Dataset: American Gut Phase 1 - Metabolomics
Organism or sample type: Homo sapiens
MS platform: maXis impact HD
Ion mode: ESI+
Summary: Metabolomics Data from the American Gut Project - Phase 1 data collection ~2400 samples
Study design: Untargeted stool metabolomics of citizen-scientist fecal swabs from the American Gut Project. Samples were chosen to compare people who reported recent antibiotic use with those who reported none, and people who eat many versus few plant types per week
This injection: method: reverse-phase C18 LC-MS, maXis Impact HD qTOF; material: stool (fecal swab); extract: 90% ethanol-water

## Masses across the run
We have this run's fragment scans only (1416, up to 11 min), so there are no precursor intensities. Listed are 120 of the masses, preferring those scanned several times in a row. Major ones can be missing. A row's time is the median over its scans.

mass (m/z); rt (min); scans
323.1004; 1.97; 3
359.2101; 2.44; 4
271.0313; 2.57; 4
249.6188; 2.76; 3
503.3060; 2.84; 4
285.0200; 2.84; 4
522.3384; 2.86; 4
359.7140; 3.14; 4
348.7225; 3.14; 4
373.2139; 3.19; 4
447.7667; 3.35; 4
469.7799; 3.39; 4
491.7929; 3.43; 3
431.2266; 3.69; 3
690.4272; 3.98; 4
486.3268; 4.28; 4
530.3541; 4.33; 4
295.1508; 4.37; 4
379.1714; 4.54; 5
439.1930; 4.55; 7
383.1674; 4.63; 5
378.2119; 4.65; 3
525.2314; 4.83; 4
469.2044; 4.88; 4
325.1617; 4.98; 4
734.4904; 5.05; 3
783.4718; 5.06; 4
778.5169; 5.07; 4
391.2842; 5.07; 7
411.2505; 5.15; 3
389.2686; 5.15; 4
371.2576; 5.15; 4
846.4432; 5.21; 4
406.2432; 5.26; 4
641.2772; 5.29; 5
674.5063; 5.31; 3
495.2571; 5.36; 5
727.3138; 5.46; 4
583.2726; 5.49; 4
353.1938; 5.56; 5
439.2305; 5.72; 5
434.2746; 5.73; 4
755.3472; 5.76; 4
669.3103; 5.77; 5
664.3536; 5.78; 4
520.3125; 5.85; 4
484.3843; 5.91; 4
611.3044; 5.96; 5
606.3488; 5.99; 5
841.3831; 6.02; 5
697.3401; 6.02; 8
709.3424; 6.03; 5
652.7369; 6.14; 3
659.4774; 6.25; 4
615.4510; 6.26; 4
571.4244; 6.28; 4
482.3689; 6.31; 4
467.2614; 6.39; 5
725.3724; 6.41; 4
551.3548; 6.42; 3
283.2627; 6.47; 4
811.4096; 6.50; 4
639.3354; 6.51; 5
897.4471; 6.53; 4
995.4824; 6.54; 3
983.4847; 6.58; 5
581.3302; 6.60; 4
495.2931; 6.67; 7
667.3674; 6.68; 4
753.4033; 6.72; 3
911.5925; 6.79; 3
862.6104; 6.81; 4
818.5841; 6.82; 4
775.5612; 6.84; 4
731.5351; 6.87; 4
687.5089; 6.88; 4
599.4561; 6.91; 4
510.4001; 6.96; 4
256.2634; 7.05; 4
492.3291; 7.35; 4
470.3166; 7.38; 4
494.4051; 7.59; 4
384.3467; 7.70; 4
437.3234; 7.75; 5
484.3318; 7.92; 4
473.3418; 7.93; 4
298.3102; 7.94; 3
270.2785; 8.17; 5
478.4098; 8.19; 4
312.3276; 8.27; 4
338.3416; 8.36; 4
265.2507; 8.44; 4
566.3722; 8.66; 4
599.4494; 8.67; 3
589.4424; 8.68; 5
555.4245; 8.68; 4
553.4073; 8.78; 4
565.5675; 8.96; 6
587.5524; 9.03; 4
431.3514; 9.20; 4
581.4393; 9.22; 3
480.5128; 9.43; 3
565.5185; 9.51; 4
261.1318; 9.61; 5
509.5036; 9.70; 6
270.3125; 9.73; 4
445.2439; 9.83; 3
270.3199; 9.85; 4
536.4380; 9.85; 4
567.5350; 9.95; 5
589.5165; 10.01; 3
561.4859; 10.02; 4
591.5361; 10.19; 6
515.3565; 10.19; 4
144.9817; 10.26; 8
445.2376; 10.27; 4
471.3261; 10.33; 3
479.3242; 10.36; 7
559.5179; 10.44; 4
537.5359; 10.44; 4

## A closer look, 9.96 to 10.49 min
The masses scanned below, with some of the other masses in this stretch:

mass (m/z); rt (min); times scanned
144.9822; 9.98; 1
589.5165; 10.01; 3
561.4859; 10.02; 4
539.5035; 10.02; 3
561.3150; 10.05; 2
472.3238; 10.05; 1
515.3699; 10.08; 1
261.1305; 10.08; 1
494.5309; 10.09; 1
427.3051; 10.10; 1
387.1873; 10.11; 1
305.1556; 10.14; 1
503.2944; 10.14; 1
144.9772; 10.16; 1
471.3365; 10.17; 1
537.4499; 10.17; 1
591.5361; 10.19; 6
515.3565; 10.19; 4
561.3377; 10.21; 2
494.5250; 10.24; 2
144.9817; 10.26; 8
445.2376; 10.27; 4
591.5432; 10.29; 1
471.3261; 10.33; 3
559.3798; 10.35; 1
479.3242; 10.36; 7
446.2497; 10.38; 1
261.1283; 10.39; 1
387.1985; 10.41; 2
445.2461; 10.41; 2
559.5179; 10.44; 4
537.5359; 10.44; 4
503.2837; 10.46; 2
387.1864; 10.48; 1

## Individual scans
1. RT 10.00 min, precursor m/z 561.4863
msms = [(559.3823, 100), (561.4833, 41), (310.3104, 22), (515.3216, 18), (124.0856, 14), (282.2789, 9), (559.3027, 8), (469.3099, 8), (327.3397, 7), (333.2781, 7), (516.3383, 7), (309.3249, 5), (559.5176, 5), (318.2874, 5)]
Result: Composition C36H65O4+; not identified further. A better scan would help confirm this.

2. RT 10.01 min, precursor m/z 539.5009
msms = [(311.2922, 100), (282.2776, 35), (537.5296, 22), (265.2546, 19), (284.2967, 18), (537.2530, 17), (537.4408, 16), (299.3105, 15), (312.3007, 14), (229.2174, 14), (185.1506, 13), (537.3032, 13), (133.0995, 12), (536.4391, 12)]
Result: Composition C34H67O4+; not identified further. A better scan would help confirm this.

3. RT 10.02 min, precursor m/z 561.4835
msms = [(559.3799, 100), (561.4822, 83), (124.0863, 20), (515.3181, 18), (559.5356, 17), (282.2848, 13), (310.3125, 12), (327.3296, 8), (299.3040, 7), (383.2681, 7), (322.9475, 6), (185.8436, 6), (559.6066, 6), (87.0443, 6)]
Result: Small ions: 124.0863 C6H10N3+, 87.0443 C4H7O2+. Formula: undetermined. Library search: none.

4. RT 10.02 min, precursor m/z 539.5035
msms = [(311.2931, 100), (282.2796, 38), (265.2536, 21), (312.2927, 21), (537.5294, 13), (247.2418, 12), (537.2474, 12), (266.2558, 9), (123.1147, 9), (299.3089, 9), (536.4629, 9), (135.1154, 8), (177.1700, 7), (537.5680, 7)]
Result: Composition C34H67O4+; not identified further. Estimated probability 0.90.
Assigned peaks:
  247.2418 C18H31+
  265.2536 C18H33O+
  311.2931 C20H39O2+

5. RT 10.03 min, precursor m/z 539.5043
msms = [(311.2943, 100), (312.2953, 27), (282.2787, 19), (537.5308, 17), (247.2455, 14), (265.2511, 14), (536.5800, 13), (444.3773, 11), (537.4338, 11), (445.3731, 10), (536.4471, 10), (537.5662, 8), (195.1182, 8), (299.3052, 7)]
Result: Composition C34H67O4+; not identified further. Some main peaks are unassigned, so the spectrum may be mixed.

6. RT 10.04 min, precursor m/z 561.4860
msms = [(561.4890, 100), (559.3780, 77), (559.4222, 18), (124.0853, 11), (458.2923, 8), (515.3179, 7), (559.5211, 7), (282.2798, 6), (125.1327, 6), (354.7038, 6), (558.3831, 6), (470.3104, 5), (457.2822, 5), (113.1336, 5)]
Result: Ion formula probably C36H65O4+. A better scan would help confirm this.

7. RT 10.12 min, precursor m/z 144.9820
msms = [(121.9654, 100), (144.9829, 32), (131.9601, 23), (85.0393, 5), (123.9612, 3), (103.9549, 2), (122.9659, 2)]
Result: Reads as inorganic or metal-containing ion. Estimated probability 0.80.

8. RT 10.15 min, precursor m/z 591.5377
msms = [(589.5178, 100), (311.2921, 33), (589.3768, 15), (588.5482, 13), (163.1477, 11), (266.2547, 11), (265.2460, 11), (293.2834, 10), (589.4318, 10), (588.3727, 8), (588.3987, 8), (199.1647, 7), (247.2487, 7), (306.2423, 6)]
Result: Ion formula probably C38H71O4+. A better scan would help confirm this.

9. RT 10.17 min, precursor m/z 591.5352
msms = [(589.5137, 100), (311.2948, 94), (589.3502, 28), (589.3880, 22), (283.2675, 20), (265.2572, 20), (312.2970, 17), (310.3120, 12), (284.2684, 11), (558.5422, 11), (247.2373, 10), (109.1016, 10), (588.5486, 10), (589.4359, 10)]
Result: Ion formula probably C38H71O4+.

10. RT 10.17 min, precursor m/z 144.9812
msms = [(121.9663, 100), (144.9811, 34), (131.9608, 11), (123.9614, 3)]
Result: Reads as inorganic or metal-containing ion. Estimated probability 0.80.

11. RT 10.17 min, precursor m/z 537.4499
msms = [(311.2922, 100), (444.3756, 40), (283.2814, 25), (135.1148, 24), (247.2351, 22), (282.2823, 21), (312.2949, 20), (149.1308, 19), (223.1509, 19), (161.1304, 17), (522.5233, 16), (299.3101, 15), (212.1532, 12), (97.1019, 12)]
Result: Small ions: 97.1019 C7H13+. Formula: undetermined. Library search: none.

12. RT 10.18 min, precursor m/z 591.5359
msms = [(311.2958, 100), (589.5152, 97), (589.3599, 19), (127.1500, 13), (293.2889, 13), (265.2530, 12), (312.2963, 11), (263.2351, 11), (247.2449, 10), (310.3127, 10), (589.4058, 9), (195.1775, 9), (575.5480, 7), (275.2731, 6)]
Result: Ion formula probably C38H71O4+.

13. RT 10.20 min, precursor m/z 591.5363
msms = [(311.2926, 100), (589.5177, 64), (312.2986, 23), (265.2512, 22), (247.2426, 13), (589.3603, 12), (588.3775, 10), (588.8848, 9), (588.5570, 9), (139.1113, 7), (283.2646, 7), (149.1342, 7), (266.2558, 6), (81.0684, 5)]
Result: Composition C38H71O4+; not identified further. A better scan would help confirm this. Estimated probability 0.95.
Assigned peaks:
  139.1113 C9H15O+
  247.2426 C18H31+
  265.2512 C18H33O+
  311.2926 C20H39O2+

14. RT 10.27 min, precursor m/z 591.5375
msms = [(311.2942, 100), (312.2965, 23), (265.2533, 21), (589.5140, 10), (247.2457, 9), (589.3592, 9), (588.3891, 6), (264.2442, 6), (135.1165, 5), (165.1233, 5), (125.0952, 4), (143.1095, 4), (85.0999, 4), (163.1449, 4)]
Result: Composition C38H71O4+; not identified further. A better scan would help confirm this. Estimated probability 0.97.
Assigned peaks:
  125.0952 C8H13O+
  135.1165 C10H15+
  265.2533 C18H33O+
  311.2942 C20H39O2+

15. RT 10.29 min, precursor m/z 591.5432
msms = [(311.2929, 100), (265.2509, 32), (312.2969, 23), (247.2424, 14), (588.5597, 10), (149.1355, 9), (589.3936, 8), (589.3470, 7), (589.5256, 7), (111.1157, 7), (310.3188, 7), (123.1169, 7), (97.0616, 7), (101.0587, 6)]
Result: Small ions: 123.1169 C9H15+, 111.1157 C8H15+. Ranked ion formulas (unconfirmed): C37H71N2O3+, score 0.09. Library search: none.

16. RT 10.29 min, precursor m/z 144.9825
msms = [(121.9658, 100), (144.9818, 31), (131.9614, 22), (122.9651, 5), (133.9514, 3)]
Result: Reads as inorganic or metal-containing ion. Estimated probability 0.80.

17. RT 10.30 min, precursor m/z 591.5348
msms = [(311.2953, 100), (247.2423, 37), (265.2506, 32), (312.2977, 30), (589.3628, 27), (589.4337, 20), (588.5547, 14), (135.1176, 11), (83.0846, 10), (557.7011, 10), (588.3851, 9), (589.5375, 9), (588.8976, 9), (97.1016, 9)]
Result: Composition C38H71O4+; not identified further. Estimated probability 0.98. Class: Fatty Acyls.
Assigned peaks:
  83.0846 C6H11+
  97.1016 C7H13+
  247.2423 C18H31+
  265.2506 C18H33O+
  311.2953 C20H39O2+

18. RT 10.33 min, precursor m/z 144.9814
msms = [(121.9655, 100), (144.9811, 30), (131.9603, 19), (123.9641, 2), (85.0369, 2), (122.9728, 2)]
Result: Reads as inorganic or metal-containing ion. Estimated probability 0.80.

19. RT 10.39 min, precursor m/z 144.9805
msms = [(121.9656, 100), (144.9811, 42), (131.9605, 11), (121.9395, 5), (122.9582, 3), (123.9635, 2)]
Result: Reads as inorganic or metal-containing ion. Estimated probability 0.80.

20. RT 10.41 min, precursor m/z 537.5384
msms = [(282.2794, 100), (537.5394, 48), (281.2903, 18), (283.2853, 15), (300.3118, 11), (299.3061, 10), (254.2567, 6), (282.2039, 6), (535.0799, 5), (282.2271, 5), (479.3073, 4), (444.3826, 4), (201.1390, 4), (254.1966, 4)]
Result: [M+H]+ of C34H68N2O2; a weak lead is N-[2-(hexadecanoylamino)ethyl]hexadecanamide, CCCCCCCCCCCCCCCC(=O)NCCNC(=O)CCCCCCCCCCCCCCC or something close to it. A better scan would help confirm this. Estimated probability 0.63.
Assigned peaks:
  282.2794 C18H36NO+
  299.3061 C18H39N2O+
  537.5394 precursor

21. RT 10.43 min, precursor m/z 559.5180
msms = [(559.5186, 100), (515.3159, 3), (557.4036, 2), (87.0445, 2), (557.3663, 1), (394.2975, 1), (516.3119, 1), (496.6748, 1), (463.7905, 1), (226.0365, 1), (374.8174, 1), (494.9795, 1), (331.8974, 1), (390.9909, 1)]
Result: Appears at about the same time as scan 20, and together they fit one molecule, C34H68N2O2, as [M+H]+ there and [M+Na]+ here. The ion is then C34H68N2NaO2+.

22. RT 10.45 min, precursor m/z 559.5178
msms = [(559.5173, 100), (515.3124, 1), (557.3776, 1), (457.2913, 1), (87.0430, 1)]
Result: Comes out with scan 20, and the two masses fit one molecule, C34H68N2O2, as [M+H]+ there and [M+Na]+ here. That would make the ion C34H68N2NaO2+.

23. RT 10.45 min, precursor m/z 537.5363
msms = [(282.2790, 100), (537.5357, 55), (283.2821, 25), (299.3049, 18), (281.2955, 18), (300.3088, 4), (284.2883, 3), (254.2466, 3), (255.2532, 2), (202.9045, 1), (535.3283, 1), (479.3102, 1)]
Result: [M+H]+ of C34H68N2O2; a weak lead is N-[2-(hexadecanoylamino)ethyl]hexadecanamide, CCCCCCCCCCCCCCCC(=O)NCCNC(=O)CCCCCCCCCCCCCCC or something close to it. Estimated probability 0.68.
Assigned peaks:
  281.2955 C18H37N2+
  282.2790 C18H36NO+
  299.3049 C18H39N2O+
  537.5357 precursor

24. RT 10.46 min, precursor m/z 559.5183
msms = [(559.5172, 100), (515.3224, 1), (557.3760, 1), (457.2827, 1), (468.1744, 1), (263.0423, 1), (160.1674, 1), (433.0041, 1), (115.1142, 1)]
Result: Appears at about the same time as scan 20, and together they fit one molecule, C34H68N2O2, as [M+H]+ there and [M+Na]+ here. So this ion is probably C34H68N2NaO2+.

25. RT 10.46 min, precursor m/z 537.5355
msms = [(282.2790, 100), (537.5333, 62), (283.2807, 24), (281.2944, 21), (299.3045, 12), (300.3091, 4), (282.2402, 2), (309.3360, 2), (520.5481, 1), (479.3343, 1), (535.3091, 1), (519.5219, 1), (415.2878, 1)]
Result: [M+H]+ of C34H68N2O2; a weak lead is N-[2-(hexadecanoylamino)ethyl]hexadecanamide, CCCCCCCCCCCCCCCC(=O)NCCNC(=O)CCCCCCCCCCCCCCC or something close to it. Estimated probability 0.68. Class: Fatty Acyls.
Assigned peaks:
  281.2944 C18H37N2+
  282.2790 C18H36NO+
  299.3045 C18H39N2O+
  537.5333 precursor

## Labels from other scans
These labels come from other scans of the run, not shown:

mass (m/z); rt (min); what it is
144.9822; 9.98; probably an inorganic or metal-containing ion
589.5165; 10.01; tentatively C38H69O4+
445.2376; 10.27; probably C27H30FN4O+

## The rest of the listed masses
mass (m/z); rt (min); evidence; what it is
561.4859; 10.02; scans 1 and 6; probably C36H65O4+
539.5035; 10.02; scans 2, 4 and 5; probably C34H67O4+
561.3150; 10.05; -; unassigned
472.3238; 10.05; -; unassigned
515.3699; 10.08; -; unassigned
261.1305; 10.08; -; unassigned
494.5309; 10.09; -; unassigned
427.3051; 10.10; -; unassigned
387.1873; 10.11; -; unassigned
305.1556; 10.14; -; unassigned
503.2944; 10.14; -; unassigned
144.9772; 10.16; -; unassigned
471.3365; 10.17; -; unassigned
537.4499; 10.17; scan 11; unassigned
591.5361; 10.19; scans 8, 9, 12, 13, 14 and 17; tentatively C38H71O4+
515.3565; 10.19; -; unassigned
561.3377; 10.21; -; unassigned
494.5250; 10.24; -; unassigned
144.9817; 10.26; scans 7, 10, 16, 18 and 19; probably an inorganic or metal-containing ion
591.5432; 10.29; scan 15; unassigned
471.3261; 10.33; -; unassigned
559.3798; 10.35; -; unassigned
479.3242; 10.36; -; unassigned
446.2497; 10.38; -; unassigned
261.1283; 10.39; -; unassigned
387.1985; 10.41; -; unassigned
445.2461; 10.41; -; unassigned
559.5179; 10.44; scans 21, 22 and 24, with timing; probably [M+Na]+ of the molecule that gives 537.5359 (tentatively N-[2-(hexadecanoylamino)ethyl]hexadecanamide or an isomer), usually a lab contaminant
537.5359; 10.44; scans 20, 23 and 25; tentatively N-[2-(hexadecanoylamino)ethyl]hexadecanamide or an isomer, C34H68N2O2 [M+H]+, usually a lab contaminant
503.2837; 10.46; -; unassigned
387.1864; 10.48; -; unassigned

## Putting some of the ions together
- At 10.44 min, 2 masses probably come from one molecule, tentatively N-[2-(hexadecanoylamino)ethyl]hexadecanamide or an isomer (C34H68N2O2), usually a lab contaminant: 537.5359 [M+H]+ and 559.5179 [M+Na]+.